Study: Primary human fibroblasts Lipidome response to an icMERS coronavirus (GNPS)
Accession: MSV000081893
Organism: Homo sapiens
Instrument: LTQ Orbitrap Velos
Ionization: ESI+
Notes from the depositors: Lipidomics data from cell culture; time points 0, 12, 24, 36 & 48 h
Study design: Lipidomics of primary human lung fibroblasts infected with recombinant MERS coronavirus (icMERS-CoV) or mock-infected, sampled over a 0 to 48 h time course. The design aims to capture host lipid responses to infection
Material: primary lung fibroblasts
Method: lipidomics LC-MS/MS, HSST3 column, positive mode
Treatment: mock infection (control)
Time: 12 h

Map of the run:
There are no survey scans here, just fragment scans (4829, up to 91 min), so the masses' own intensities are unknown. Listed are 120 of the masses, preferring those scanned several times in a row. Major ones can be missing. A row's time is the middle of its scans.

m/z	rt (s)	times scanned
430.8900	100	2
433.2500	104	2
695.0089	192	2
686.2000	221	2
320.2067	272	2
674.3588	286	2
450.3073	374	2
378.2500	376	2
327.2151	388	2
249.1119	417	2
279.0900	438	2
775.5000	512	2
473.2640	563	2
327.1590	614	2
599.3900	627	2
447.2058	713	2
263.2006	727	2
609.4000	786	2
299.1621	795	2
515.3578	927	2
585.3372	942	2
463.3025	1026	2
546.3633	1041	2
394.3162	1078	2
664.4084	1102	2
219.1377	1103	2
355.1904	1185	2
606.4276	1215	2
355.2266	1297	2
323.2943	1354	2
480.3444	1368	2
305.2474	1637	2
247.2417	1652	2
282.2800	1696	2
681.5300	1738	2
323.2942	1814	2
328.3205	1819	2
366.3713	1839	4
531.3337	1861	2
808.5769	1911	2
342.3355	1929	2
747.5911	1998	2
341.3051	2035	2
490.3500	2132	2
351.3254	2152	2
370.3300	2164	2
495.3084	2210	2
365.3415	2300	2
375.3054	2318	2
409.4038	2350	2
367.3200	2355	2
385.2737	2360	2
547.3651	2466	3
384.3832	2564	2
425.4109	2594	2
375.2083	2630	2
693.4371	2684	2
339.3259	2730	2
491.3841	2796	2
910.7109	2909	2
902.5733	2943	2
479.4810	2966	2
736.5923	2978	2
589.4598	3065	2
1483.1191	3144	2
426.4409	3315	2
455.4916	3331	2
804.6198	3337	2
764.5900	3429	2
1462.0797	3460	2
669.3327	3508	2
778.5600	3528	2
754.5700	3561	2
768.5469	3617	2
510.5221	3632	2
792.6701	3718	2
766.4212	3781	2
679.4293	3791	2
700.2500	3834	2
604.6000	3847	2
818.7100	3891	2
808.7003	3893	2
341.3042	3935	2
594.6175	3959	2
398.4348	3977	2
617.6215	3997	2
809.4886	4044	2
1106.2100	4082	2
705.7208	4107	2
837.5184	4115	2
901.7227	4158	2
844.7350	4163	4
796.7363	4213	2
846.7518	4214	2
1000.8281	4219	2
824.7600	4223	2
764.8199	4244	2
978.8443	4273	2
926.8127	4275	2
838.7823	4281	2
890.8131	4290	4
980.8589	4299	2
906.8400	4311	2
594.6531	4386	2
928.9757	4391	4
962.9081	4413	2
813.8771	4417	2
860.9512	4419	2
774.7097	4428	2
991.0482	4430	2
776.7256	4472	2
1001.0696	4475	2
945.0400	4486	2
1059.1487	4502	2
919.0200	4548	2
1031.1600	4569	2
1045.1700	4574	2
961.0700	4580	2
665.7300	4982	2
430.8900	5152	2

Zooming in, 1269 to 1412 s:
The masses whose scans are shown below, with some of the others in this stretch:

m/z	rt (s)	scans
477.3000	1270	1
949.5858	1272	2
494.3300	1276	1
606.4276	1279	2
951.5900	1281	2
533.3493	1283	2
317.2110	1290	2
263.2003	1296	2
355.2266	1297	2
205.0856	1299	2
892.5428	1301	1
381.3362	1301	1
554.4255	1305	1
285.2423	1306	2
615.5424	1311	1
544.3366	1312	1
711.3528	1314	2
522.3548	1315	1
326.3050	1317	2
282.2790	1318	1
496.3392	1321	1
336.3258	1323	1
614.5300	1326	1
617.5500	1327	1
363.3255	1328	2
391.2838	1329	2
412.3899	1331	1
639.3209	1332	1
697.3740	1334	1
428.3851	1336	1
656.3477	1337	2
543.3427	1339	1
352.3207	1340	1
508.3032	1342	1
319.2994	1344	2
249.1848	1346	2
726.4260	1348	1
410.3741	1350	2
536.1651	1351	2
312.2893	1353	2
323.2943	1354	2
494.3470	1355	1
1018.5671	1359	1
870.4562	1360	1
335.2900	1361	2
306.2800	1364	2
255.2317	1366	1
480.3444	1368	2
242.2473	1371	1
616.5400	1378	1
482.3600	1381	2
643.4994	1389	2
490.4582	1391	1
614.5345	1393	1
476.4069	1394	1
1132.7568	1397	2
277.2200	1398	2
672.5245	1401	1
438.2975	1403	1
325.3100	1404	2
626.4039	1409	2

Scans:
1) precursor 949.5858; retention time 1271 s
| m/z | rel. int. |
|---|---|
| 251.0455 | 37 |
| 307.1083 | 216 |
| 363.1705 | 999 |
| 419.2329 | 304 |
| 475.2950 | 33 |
Tentative composition C56H87O8P2+.

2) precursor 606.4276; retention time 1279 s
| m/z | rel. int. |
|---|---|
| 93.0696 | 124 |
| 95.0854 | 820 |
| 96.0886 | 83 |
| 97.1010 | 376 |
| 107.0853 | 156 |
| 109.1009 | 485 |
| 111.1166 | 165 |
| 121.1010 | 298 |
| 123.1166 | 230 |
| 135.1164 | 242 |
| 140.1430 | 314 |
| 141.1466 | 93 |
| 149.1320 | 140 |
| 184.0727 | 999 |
By mass alone: 140.1430 C9H18N+, 121.1010 C9H13+, 109.1009 C8H13+, 97.1010 C7H13+, 95.0854 C7H11+. Formula: undetermined. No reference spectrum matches.

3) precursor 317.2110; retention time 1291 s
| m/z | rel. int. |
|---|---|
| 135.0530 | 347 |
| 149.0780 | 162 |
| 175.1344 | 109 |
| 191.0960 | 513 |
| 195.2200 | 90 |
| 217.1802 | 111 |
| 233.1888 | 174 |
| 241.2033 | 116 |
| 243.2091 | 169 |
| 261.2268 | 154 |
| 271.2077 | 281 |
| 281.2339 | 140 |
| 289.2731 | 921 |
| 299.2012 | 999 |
Neutral losses: H2O to 299.2012, C2H2O3 to 243.2091. C20H29O3+; most likely C20H28O3 as [M+H]+. No structure assigned.

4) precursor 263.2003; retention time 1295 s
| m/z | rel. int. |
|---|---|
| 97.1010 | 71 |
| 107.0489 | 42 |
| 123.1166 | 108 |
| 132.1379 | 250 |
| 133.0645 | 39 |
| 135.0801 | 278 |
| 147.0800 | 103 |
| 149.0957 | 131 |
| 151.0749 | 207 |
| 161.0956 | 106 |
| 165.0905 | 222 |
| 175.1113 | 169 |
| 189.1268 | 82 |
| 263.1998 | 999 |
Ion formula C17H27O2+; adduct and structure open.

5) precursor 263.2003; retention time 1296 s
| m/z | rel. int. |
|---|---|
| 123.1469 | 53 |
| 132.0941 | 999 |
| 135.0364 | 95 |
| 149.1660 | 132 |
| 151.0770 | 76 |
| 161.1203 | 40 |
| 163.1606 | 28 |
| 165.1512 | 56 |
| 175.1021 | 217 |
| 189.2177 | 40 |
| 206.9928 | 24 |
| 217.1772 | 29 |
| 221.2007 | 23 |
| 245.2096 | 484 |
Tentative composition C17H27O2+.

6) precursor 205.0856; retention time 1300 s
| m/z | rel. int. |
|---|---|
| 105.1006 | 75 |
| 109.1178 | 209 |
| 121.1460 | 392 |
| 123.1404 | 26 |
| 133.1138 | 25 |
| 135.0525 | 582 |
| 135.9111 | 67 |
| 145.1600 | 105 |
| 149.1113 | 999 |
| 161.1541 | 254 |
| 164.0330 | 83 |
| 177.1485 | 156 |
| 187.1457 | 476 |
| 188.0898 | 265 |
Ion formula C12H13O3+; adduct and structure open. This scan alone may not settle the call. Some main peaks are unassigned, so the spectrum may be mixed.

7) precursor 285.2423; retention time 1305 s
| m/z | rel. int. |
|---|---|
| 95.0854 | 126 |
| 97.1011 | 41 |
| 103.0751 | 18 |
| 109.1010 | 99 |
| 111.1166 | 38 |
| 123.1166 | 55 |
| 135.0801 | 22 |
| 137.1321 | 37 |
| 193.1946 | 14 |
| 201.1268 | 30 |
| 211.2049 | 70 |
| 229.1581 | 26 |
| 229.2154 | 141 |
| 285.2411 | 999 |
Tentatively the lipid MG 14:0 (C17H34O4, [M+H-H2O]+).

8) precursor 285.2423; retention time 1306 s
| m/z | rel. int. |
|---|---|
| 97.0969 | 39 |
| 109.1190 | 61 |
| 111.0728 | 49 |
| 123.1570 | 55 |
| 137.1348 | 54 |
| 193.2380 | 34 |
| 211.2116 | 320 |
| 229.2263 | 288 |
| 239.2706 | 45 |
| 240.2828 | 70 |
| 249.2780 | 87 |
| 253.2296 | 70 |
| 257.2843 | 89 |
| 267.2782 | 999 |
Ion formula C17H33O3+; adduct and structure open. This scan alone may not settle the call. Some main peaks are unassigned, so the spectrum may be mixed.

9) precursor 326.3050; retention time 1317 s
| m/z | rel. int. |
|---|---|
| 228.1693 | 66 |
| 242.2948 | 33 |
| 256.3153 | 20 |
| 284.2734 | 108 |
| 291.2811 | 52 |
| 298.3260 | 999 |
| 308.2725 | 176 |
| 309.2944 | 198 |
Tentative composition C20H40NO2+. Some main peaks are unassigned, so the spectrum may be mixed.

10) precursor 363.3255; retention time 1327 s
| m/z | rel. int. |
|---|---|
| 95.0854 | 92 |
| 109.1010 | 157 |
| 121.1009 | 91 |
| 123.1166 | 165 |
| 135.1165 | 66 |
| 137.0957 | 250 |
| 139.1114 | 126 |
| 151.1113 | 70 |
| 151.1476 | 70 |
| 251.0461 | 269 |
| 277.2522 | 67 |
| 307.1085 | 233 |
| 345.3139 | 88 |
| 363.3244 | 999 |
Neutral losses: H2O to 345.3139. Tentative composition C24H43O2+.

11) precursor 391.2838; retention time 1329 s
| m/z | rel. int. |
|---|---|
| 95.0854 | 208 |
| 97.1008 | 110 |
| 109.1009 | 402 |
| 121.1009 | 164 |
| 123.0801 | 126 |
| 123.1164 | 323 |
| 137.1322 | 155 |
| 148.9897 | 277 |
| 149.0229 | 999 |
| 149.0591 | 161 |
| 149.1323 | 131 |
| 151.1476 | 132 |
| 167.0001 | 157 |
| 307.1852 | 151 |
Fragment formulas: 149.0229 C8H5O3+, 109.1009 C8H13+. Tentative composition C24H39O4+.

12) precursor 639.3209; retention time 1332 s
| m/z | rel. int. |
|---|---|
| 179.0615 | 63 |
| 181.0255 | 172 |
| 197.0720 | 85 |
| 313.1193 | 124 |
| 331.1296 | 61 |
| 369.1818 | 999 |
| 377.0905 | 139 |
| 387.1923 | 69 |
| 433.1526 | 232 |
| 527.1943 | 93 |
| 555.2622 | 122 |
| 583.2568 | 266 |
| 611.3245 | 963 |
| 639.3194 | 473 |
Neutral losses: CO to 611.3245, C4H8 to 583.2568. Candidate ion formulas, none certain: C42H43N2O4+, score 0.21. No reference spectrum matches.

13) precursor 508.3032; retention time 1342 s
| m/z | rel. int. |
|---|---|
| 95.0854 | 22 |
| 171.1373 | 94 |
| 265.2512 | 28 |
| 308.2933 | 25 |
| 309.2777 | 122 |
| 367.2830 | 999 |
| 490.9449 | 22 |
Ion formula C24H47NO8P+; adduct and structure open. Class: Glycerophospholipids.

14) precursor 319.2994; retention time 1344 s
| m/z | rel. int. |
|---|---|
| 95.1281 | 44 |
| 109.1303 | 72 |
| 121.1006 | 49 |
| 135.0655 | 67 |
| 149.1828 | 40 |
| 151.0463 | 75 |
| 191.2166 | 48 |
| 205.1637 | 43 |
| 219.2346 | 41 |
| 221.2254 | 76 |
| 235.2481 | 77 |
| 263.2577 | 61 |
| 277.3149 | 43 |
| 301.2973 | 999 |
Ion formula C22H39O+; adduct and structure open. This scan alone may not settle the call. Some main peaks are unassigned, so the spectrum may be mixed.

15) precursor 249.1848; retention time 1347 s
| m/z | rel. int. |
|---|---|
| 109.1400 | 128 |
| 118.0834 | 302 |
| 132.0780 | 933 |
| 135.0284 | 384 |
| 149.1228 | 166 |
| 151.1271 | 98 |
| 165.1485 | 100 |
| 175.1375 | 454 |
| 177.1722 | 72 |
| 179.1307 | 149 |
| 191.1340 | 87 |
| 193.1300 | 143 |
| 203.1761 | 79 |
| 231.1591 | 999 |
Ion formula C16H25O2+; adduct and structure open. This scan alone may not settle the call. Some main peaks are unassigned, so the spectrum may be mixed.

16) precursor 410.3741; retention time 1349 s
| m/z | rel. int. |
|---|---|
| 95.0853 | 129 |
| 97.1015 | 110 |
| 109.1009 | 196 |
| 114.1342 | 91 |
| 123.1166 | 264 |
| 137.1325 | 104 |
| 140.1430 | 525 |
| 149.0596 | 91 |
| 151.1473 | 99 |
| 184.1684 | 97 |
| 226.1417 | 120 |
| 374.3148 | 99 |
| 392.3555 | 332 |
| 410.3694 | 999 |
By mass alone: 140.1430 C9H18N+, 123.1166 C9H15+, 109.1009 C8H13+, 97.1015 C7H13+, 95.0853 C7H11+. Formula: undetermined. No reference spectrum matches.

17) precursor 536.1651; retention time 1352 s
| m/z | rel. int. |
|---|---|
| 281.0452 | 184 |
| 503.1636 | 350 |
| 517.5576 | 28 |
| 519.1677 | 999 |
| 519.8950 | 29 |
Reads as siloxane background ion. This scan alone may not settle the call.

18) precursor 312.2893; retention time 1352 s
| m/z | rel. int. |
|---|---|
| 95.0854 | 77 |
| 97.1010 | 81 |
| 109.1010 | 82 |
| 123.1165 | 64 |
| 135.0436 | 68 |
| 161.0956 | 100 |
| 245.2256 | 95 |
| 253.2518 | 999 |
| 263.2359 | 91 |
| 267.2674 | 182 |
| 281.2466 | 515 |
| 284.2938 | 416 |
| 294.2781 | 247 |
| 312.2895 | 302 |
C19H38NO2+; most likely C19H37NO2 as [M+H]+. No structure assigned.

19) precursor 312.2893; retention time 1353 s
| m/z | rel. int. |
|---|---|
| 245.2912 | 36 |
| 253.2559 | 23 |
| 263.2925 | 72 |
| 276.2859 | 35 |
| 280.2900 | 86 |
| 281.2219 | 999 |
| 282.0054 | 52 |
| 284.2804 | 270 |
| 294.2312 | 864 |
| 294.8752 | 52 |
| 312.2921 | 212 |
Ion formula C19H38NO2+; adduct and structure open. This scan alone may not settle the call. Some main peaks are unassigned, so the spectrum may be mixed.

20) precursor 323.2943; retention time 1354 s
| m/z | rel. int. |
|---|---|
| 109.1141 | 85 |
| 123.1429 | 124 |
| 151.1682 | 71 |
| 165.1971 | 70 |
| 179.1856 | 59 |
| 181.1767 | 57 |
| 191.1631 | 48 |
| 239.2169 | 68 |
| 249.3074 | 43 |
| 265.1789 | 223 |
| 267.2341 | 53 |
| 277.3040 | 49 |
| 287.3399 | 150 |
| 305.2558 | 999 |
Tentative composition C21H39O2+. This scan alone may not settle the call. Some main peaks are unassigned, so the spectrum may be mixed.

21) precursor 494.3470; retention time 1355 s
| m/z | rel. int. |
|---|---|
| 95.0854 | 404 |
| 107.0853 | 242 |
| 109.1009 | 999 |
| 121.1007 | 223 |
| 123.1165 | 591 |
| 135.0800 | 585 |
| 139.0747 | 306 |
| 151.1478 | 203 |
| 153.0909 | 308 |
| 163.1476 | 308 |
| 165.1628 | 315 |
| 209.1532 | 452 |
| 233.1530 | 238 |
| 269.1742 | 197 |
Assigned ions: 209.1532 C13H21O2+, 165.1628 C12H21+, 135.0800 C9H11O+, 123.1165 C9H15+, 109.1009 C8H13+, 95.0854 C7H11+. C28H48NO6+; most likely C28H44O6 as [M+NH4]+. No structure assigned.

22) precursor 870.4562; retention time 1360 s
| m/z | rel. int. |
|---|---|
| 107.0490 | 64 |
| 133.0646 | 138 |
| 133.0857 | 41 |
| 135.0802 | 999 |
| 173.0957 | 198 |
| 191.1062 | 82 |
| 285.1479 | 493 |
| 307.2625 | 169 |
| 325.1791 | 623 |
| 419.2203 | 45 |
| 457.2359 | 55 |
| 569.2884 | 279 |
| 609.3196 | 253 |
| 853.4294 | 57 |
C54H64NO9+; most likely C54H60O9 as [M+NH4]+. No structure assigned. Class: Benzene and substituted derivatives.
Candidates for C54H60O9 [M+NH4]+, with the chance of each: CC1(C)c2ccc(cc2)OCC(O)COc2ccc(cc2)C(C)(C)c2ccc(cc2)OCC(O)COc2ccc(cc2)C(C)(C)c2ccc(cc2)OCC(O)COc2ccc1cc2, p=16%; CC(C)(c1ccc(O)cc1)c1ccc(OCC(O)COc2ccc(C(C)(C)c3ccc(OCC(O)COc4ccc(C(C)(C)c5ccc(OCC6CO6)cc5)cc4)cc3)cc2)cc1 (in silico), p=6%; C=C(C)c1ccccc1OCC(O)COc1ccc(C(C)(C)c2ccc(OCC(O)COc3ccc(C(C)(C)c4ccc(OCC(O)COc5ccccc5)cc4)cc3)cc2)cc1 (in silico), p=3%; other, p=75%

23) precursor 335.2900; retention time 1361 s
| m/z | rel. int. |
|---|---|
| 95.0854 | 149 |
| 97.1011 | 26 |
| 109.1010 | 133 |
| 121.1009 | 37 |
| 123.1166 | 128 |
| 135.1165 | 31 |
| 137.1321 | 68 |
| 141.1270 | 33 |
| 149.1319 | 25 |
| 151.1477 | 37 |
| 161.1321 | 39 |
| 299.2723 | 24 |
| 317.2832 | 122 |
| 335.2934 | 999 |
Tentative composition C22H39O2+.

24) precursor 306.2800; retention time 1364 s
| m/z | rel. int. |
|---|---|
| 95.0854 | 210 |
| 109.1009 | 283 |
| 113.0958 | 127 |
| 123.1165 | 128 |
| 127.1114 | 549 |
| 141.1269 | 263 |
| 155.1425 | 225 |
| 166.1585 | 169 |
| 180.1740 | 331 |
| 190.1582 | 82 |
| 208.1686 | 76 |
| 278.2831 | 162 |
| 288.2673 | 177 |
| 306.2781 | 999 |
Ion formula C20H36NO+; adduct and structure open.

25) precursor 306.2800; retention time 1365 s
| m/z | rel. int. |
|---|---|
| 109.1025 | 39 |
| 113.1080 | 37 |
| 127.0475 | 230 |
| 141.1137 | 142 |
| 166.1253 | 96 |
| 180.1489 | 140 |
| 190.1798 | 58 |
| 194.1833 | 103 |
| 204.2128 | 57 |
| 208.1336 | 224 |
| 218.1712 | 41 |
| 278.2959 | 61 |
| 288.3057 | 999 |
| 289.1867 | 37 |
Ion formula C20H36NO+; adduct and structure open. This scan alone may not settle the call. Some main peaks are unassigned, so the spectrum may be mixed.

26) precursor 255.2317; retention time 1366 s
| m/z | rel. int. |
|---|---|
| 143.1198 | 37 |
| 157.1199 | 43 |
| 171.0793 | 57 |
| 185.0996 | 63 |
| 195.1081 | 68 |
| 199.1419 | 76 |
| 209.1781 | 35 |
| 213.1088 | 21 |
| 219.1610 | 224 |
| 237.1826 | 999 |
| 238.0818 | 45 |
Ion formula C16H31O2+; adduct and structure open. This scan alone may not settle the call. Some main peaks are unassigned, so the spectrum may be mixed.

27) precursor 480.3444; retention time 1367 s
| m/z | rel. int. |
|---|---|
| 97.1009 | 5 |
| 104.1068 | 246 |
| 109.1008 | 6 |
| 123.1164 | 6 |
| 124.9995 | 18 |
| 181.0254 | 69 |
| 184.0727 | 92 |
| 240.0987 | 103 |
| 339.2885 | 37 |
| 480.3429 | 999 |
Fragment formulas: 240.0987 C8H19NO5P+, 184.0727 C5H15NO4P+, 181.0254 C5H10O5P+, 124.9995 C2H6O4P+, 104.1068 C5H14NO+. LPC O-16:1, C24H50NO6P, [M+H]+ (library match). Double-bond position and branching are not determined. Belongs to ether lysophosphatidylcholine.

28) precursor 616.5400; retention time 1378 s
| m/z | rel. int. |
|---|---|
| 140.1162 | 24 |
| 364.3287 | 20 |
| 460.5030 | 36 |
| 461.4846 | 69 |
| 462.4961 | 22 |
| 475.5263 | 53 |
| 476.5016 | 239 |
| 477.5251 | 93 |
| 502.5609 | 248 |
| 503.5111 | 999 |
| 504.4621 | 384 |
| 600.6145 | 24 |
Reads as inorganic or metal-containing ion.

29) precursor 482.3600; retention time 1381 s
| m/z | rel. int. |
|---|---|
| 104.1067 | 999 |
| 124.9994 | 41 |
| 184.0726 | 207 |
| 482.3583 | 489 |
Fragments: 184.0726 C5H15NO4P+, 124.9994 C2H6O4P+, 104.1067 C5H14NO+. Likely the lipid LPC O-16:0 (C24H52NO6P, [M+H]+).

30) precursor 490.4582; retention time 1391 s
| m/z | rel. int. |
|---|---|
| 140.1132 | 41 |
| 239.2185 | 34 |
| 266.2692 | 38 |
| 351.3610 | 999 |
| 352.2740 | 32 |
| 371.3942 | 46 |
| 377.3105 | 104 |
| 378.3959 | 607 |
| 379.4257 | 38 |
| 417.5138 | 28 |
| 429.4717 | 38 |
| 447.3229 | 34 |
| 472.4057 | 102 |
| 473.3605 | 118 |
C28H56N7+; most likely C28H55N7 as [M+H]+. No structure assigned. This scan alone may not settle the call.

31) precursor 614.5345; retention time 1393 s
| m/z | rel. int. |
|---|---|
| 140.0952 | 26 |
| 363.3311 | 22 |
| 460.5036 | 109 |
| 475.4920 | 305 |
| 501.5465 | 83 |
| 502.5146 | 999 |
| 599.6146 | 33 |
Reads as inorganic or metal-containing ion.

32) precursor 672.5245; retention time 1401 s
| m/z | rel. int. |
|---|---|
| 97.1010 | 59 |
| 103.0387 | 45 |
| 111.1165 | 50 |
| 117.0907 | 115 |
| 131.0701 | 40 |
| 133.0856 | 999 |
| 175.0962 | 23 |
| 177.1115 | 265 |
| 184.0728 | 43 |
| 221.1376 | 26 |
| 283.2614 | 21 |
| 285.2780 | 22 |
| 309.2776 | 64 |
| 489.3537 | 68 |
C34H74NO11+; most likely C34H70O11 as [M+NH4]+. No structure assigned. Class: Organooxygen compounds. This scan alone may not settle the call.
Candidates for C34H70O11 [M+NH4]+, with the chance of each: CCCCCCCCCCCCCCOCCOCCOCCOCCOCCOCCOCCOCCOCCOCCO, p=39%; other, p=61%

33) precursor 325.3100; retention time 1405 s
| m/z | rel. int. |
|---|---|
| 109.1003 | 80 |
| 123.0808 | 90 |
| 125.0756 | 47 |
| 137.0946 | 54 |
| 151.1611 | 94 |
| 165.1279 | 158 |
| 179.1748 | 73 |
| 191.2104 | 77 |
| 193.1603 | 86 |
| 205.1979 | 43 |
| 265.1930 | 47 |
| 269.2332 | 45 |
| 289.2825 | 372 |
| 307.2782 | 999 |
Ion formula C21H41O2+; adduct and structure open. This scan alone may not settle the call. Some main peaks are unassigned, so the spectrum may be mixed.

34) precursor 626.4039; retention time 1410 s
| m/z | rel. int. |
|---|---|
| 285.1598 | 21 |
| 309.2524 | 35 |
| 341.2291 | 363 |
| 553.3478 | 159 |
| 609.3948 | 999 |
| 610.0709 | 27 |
Ion formula C37H56NO7+; adduct and structure open. This scan alone may not settle the call. Some main peaks are unassigned, so the spectrum may be mixed.

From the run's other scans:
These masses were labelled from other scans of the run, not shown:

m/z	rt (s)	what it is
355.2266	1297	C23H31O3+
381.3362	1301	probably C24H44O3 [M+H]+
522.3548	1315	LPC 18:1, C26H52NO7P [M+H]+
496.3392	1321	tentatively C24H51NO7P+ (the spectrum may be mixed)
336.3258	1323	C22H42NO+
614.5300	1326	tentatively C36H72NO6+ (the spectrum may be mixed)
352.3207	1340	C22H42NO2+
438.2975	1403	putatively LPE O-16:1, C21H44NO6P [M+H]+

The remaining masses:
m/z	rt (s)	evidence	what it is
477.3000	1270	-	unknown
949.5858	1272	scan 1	tentatively C56H87O8P2+
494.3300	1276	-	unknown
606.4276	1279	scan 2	unknown
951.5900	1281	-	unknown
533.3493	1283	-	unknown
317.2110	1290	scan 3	probably C20H28O3 [M+H]+
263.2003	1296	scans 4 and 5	C17H27O2+
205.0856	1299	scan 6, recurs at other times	probably C12H13O3+ (the spectrum may be mixed) (perhaps background, or a peak's tail)
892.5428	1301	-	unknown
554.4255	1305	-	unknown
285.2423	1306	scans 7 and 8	tentatively MG 14:0, C17H34O4 [M+H-H2O]+
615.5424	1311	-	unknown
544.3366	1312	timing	probably [M+Na]+ of the molecule that gives 522.3548 (LPC 18:1)
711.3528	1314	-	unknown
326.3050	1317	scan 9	tentatively C20H40NO2+ (the spectrum may be mixed)
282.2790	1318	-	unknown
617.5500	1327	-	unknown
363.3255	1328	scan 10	tentatively C24H43O2+
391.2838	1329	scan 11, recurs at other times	tentatively C24H39O4+ (perhaps background, or a peak's tail)
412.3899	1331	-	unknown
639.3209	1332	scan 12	unknown
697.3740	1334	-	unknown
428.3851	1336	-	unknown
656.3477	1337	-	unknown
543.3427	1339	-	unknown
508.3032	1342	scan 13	C24H47NO8P+
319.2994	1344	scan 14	probably C22H39O+ (the spectrum may be mixed)
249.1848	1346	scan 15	probably C16H25O2+ (the spectrum may be mixed)
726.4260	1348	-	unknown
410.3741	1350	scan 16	unknown
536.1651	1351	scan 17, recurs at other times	probably a siloxane background ion (perhaps background, or a peak's tail)
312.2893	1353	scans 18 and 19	probably C19H37NO2 [M+H]+
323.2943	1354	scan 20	tentatively C21H39O2+ (the spectrum may be mixed)
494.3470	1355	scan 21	probably C28H44O6 [M+NH4]+
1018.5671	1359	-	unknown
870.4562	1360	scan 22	probably C54H60O9 [M+NH4]+
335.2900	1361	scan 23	tentatively C22H39O2+
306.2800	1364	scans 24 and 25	C20H36NO+
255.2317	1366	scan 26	probably C16H31O2+ (the spectrum may be mixed)
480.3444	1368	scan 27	putatively LPC O-16:1, C24H50NO6P [M+H]+
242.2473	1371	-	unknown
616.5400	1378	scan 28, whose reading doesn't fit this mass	unknown
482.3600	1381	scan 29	likely LPC O-16:0, C24H52NO6P [M+H]+
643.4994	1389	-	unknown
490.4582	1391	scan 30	probably C28H55N7 [M+H]+
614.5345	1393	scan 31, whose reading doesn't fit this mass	unknown
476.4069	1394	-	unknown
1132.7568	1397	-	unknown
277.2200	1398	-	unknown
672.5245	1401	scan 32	probably C34H70O11 [M+NH4]+
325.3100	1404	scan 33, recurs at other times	probably C21H41O2+ (the spectrum may be mixed) (perhaps background, or a peak's tail)
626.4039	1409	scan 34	probably C37H56NO7+ (the spectrum may be mixed)

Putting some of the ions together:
- At 1315 s, 2 masses probably come from one molecule, LPC 18:1 (C26H52NO7P): 522.3548 [M+H]+ and 544.3366 [M+Na]+.